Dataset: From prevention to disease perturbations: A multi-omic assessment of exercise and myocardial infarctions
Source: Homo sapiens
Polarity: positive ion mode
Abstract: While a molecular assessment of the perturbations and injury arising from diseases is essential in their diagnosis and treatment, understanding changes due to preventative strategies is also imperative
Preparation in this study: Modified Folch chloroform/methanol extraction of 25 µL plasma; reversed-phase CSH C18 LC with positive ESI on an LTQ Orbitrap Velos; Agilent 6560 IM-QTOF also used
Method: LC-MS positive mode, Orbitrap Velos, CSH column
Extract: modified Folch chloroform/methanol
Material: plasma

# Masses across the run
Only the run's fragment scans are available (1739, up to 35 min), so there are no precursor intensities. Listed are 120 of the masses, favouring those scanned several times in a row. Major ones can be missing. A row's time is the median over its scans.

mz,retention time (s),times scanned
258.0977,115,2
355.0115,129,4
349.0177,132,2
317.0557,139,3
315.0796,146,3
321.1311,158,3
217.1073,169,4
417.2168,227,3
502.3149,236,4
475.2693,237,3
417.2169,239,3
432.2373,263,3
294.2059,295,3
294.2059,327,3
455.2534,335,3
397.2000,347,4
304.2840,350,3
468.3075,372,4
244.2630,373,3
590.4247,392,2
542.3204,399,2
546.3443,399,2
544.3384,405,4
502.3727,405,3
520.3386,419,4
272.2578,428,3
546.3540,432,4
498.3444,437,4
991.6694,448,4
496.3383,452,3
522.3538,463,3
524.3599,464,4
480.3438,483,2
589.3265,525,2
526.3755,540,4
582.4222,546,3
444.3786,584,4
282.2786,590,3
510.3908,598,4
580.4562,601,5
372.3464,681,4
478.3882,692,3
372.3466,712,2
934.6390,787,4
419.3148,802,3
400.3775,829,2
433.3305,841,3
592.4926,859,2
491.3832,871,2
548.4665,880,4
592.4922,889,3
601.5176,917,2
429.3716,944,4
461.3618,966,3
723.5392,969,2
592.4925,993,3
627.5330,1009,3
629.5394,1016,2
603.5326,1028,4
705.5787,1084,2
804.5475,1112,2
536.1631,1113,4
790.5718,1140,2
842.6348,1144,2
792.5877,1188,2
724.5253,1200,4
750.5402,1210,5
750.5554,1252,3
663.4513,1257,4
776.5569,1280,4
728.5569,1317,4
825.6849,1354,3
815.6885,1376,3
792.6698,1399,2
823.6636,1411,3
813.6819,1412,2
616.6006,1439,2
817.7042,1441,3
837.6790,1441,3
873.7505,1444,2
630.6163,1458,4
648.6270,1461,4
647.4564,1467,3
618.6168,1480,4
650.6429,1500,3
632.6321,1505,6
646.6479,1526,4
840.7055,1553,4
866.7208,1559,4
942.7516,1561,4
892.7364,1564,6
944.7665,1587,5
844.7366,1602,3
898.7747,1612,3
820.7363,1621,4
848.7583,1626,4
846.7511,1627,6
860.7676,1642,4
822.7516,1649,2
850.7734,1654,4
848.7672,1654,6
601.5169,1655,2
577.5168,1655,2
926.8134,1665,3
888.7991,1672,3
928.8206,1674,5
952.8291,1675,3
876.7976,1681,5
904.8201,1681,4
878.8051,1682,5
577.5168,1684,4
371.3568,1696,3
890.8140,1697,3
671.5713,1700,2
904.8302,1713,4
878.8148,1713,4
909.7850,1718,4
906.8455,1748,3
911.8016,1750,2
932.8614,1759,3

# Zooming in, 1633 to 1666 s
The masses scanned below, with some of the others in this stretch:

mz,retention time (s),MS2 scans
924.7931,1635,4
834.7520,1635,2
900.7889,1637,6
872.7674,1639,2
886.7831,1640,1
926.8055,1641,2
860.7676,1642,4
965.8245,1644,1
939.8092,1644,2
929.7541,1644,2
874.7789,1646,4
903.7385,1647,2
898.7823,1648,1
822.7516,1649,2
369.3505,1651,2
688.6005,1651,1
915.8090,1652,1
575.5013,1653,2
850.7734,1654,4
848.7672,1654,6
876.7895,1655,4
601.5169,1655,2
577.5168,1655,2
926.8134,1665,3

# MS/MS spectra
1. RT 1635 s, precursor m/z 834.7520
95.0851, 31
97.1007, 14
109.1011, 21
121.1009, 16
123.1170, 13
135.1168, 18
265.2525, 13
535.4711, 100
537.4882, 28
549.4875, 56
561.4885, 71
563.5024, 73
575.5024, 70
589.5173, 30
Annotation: Lipid: TG 49:2 (C52H96O6, [M+NH4]+).
Assigned peaks: 589.5173 C38H69O4+; 575.5024 C37H67O4+; 563.5024 C36H67O4+; 561.4885 C36H65O4+; 549.4875 C35H65O4+; 537.4882 C34H65O4+; 535.4711 C34H63O4+; 265.2525 C18H33O+; 135.1168 C10H15+; 123.1170 C9H15+; 121.1009 C9H13+; 109.1011 C8H13+; 97.1007 C7H13+; 95.0851 C7H11+

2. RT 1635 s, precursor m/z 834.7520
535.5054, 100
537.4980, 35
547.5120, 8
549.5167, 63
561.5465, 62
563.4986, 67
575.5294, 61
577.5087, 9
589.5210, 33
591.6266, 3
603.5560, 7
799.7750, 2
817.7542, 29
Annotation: Ion formula probably C52H100NO6+. A better scan would help confirm this.

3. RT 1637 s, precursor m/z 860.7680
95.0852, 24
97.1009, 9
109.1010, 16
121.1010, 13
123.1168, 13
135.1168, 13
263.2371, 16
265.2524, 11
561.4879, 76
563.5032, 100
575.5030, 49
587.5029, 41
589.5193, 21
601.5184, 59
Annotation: triacylglycerol; TG 51:3; C54H98O6; [M+NH4]+.
Assigned peaks: 601.5184 C39H69O4+; 589.5193 C38H69O4+; 587.5029 C38H67O4+; 575.5030 C37H67O4+; 563.5032 C36H67O4+; 561.4879 C36H65O4+; 265.2524 C18H33O+; 263.2371 C18H31O+; 135.1168 C10H15+; 123.1168 C9H15+; 121.1010 C9H13+; 109.1010 C8H13+; 97.1009 C7H13+; 95.0852 C7H11+

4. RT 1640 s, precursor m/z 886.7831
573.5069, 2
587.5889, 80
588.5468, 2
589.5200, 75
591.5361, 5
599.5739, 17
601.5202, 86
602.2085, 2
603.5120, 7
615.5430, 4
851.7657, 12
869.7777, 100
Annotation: Ion formula probably C56H104NO6+. A better scan would help confirm this.

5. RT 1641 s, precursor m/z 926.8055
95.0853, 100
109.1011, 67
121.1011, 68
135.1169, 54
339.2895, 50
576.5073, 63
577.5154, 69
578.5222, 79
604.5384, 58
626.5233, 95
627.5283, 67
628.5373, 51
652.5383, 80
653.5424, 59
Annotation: Ion formula probably C59H106NO6+.

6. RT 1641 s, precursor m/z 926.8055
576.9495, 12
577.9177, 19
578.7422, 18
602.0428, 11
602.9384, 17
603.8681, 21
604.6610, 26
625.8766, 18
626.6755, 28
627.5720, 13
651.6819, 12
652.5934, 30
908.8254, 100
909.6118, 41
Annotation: Ion formula probably C59H106NO6+. The selected precursor is its M+2 isotope peak.

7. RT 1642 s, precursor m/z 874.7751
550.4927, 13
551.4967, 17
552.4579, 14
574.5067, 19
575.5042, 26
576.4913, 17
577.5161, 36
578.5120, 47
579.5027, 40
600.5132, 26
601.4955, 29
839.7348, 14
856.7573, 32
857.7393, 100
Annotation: Ion formula probably C55H102NO6+. The selected precursor is its M+2 isotope peak.

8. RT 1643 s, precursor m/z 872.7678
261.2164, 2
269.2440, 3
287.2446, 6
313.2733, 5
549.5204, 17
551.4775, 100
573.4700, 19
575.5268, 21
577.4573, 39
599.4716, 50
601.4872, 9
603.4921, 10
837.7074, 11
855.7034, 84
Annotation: Ion formula probably C55H102NO6+. Some main peaks are unassigned, so the spectrum may be mixed.

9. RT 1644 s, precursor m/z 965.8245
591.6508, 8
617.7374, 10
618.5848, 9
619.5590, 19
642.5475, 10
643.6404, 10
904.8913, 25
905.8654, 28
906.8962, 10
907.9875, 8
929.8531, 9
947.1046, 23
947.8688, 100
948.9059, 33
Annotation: Ion formula probably C61H109N2O6+. Another ion of the same compound would help confirm this. Some main peaks are unassigned, so the spectrum may be mixed.

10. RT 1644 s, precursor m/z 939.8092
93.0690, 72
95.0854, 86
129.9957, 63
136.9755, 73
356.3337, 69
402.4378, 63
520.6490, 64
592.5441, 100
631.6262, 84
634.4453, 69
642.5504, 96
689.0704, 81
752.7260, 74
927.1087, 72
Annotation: Ion formula probably C59H107N2O6+. Another ion of the same compound would help confirm this.

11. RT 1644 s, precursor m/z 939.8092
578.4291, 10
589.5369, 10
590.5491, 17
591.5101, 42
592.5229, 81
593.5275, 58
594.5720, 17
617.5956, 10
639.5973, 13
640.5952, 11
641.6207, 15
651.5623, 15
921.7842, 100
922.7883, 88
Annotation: Ion formula probably C59H107N2O6+. Another ion of the same compound would help confirm this. (p = 0.77).
Assigned peaks: 922.7883 C59H104NO6+; 617.5956 C40H77N2O2+; 594.5720 C42H74O+•; 593.5275 C41H69O2+; 592.5229 C41H68O2+•; 591.5101 C36H67N2O4+; 590.5491 C38H72NO3+

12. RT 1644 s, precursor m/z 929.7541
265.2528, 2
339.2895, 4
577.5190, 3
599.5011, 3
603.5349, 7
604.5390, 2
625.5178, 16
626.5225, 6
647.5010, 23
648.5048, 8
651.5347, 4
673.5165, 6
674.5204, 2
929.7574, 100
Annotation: Ion C59H102NaO6+, likely [M+Na]+ of C59H102O6; structure open. (p = 0.96).
Assigned peaks: 929.7574 precursor; 673.5165 C43H70NaO4+; 651.5347 C43H71O4+; 603.5349 C39H71O4+; 577.5190 C37H69O4+; 339.2895 C21H39O3+; 265.2528 C18H33O+

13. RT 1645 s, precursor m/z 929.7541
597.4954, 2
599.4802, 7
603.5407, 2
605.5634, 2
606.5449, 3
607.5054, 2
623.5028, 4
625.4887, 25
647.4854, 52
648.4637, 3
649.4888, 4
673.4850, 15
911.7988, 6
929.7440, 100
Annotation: Composition C59H102NaO6+; not identified further. A better scan would help confirm this.

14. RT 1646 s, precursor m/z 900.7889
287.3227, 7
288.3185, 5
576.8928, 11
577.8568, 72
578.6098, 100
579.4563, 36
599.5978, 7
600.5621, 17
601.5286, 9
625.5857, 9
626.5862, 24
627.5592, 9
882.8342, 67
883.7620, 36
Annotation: Ion formula probably C57H104NO6+. The selected precursor is its M+2 isotope peak.

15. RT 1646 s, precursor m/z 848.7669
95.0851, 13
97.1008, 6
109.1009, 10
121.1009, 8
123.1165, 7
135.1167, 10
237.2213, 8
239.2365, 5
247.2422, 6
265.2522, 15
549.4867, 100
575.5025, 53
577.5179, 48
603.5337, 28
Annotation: [M+NH4]+ of TG 50:2, C53H98O6 (rule-based lipid annotation).
Assigned peaks: 603.5337 C39H71O4+; 577.5179 C37H69O4+; 575.5025 C37H67O4+; 549.4867 C35H65O4+; 265.2522 C18H33O+; 247.2422 C18H31+; 239.2365 C16H31O+; 237.2213 C16H29O+; 135.1167 C10H15+; 123.1165 C9H15+; 121.1009 C9H13+; 109.1009 C8H13+; 97.1008 C7H13+; 95.0851 C7H11+

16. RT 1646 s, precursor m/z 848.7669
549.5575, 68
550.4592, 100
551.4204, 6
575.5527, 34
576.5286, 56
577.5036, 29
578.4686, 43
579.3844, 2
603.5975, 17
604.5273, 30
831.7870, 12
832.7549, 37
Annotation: Ion formula probably C53H102NO6+.

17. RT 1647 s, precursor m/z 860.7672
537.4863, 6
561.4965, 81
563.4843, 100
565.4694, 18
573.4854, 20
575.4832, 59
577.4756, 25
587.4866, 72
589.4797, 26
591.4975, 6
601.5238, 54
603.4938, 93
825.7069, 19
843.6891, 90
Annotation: Ion formula probably C54H102NO6+.

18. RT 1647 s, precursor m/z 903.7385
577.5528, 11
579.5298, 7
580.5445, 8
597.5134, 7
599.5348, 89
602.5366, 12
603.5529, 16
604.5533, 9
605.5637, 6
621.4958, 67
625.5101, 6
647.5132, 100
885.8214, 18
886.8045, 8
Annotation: Composition C57H100NaO6+; not identified further. A better scan would help confirm this.

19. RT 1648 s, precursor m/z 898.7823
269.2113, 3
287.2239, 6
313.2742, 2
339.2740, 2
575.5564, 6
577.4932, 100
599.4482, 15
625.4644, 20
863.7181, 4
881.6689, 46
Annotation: Ion formula probably C57H104NO6+. Some main peaks are unassigned, so the spectrum may be mixed.

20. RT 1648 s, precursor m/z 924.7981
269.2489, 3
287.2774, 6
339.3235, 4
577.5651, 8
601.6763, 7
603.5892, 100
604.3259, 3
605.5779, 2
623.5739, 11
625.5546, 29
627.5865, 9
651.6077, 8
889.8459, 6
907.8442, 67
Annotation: Ion formula probably C59H106NO6+.

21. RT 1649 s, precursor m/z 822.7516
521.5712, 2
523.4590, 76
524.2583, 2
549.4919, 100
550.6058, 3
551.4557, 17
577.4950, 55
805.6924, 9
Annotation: Composition C51H100NO6+; not identified further.

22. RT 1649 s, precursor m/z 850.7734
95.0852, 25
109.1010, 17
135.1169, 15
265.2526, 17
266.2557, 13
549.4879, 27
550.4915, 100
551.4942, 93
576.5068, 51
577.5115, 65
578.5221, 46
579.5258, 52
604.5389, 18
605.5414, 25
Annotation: Ion formula probably C53H102NO6+. The selected precursor is its M+2 isotope peak.

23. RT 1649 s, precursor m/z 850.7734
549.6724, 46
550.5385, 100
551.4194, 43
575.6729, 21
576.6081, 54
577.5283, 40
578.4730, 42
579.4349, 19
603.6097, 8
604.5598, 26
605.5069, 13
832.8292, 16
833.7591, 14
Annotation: Ion formula probably C53H102NO6+. The selected precursor is its M+2 isotope peak.

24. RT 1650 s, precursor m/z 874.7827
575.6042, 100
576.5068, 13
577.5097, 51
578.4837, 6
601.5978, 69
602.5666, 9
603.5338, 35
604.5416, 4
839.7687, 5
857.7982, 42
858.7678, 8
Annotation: Composition C55H104NO6+; not identified further.

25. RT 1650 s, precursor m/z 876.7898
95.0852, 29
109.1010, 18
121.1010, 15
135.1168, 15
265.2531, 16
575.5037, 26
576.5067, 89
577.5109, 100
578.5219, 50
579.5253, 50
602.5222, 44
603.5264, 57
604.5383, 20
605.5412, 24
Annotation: Composition C55H104NO6+; not identified further. The selected precursor is its M+2 isotope peak.

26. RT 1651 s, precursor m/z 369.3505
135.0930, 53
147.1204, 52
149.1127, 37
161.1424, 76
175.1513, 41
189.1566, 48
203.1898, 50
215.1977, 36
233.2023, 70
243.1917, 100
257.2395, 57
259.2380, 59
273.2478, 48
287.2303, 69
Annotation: Composition C27H45+; not identified further. A better scan would help confirm this. Some main peaks are unassigned, so the spectrum may be mixed.

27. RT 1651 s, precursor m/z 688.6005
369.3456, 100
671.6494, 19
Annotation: Ion formula probably C47H78NO2+. Some main peaks are unassigned, so the spectrum may be mixed.

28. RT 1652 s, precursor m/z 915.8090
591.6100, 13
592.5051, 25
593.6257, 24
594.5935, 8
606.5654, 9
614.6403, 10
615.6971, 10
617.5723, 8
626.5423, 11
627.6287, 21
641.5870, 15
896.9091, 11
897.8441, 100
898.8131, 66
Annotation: Composition C57H107N2O6+; not identified further. Another ion of the same compound would help confirm this.

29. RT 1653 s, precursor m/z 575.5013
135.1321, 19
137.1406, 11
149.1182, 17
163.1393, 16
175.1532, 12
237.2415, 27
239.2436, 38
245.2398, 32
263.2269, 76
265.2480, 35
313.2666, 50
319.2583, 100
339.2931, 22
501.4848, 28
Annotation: Ion formula probably C37H67O4+. A better scan would help confirm this. Some main peaks are unassigned, so the spectrum may be mixed.

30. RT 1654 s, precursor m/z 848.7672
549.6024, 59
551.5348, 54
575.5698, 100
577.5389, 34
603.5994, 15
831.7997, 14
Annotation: Composition C53H102NO6+; not identified further. A better scan would help confirm this.

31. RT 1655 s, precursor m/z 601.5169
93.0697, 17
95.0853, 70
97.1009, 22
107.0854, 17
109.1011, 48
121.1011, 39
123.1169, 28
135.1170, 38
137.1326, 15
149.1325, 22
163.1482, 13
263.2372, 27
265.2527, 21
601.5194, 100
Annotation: Ion formula probably C39H69O4+. (p = 0.85).
Assigned peaks: 601.5194 precursor; 265.2527 C18H33O+; 263.2372 C18H31O+; 163.1482 C12H19+; 149.1325 C11H17+; 137.1326 C10H17+; 135.1170 C10H15+; 123.1169 C9H15+; 121.1011 C9H13+; 109.1011 C8H13+; 107.0854 C8H11+; 97.1009 C7H13+; 95.0853 C7H11+; 93.0697 C7H9+

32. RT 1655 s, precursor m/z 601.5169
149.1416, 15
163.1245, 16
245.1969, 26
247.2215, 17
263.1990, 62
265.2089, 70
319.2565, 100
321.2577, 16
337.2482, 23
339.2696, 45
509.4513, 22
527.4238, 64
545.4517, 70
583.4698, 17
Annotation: Ion formula probably C39H69O4+. A better scan would help confirm this. Some main peaks are unassigned, so the spectrum may be mixed.

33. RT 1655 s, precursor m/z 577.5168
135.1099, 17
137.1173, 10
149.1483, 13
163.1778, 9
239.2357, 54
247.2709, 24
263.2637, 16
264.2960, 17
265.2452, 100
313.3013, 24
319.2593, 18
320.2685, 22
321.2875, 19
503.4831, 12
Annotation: Composition C37H69O4+; not identified further. A better scan would help confirm this.

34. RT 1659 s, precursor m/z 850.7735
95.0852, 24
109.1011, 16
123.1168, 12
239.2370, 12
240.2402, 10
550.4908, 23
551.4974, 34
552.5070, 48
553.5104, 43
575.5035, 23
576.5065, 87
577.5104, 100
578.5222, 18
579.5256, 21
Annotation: Composition C53H102NO6+; not identified further. The selected precursor is its M+2 isotope peak.

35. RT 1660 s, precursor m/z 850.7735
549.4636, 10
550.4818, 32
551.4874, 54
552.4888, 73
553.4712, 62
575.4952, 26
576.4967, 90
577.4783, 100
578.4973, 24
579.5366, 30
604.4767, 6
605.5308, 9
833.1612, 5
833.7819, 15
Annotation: Ion formula probably C53H102NO6+. The selected precursor is its M+2 isotope peak.

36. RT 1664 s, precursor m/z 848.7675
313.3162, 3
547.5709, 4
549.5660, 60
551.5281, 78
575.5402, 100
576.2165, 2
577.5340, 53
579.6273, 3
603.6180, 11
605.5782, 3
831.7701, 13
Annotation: Composition C53H102NO6+; not identified further. A better scan would help confirm this. (p = 0.97).
Assigned peaks: 575.5402 C38H71O3+

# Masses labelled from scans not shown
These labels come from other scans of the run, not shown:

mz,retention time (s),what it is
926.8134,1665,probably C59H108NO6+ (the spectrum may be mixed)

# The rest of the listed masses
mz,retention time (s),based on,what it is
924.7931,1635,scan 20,tentatively C59H106NO6+
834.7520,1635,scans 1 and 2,"TG 49:2, C52H96O6 [M+NH4]+"
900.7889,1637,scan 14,perhaps an isotope peak of C57H104NO6+
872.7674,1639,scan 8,tentatively C55H102NO6+ (the spectrum may be mixed)
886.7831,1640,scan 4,tentatively C56H104NO6+
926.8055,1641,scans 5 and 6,perhaps an isotope peak of C59H106NO6+
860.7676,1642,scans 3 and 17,"TG 51:3, C54H98O6 [M+NH4]+"
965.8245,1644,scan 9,tentatively C61H109N2O6+ (the spectrum may be mixed)
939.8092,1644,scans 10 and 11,tentatively C59H107N2O6+
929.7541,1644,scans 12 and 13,probably C59H102O6 [M+Na]+
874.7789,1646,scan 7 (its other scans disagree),perhaps an isotope peak of C55H102NO6+
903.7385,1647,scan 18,probably C57H100NaO6+
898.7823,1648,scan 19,tentatively C57H104NO6+ (the spectrum may be mixed)
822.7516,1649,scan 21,probably C51H100NO6+
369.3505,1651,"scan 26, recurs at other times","probably C27H45+ (the spectrum may be mixed) (perhaps background, or a peak's tail)"
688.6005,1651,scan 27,tentatively C47H78NO2+ (the spectrum may be mixed)
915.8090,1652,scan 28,probably C57H107N2O6+
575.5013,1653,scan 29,tentatively C37H67O4+ (the spectrum may be mixed)
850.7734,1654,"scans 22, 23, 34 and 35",perhaps an isotope peak of C53H102NO6+
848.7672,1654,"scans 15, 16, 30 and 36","TG 50:2, C53H98O6 [M+NH4]+"
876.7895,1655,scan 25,perhaps an isotope peak of C55H104NO6+
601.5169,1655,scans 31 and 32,tentatively C39H69O4+
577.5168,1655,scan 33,probably C37H69O4+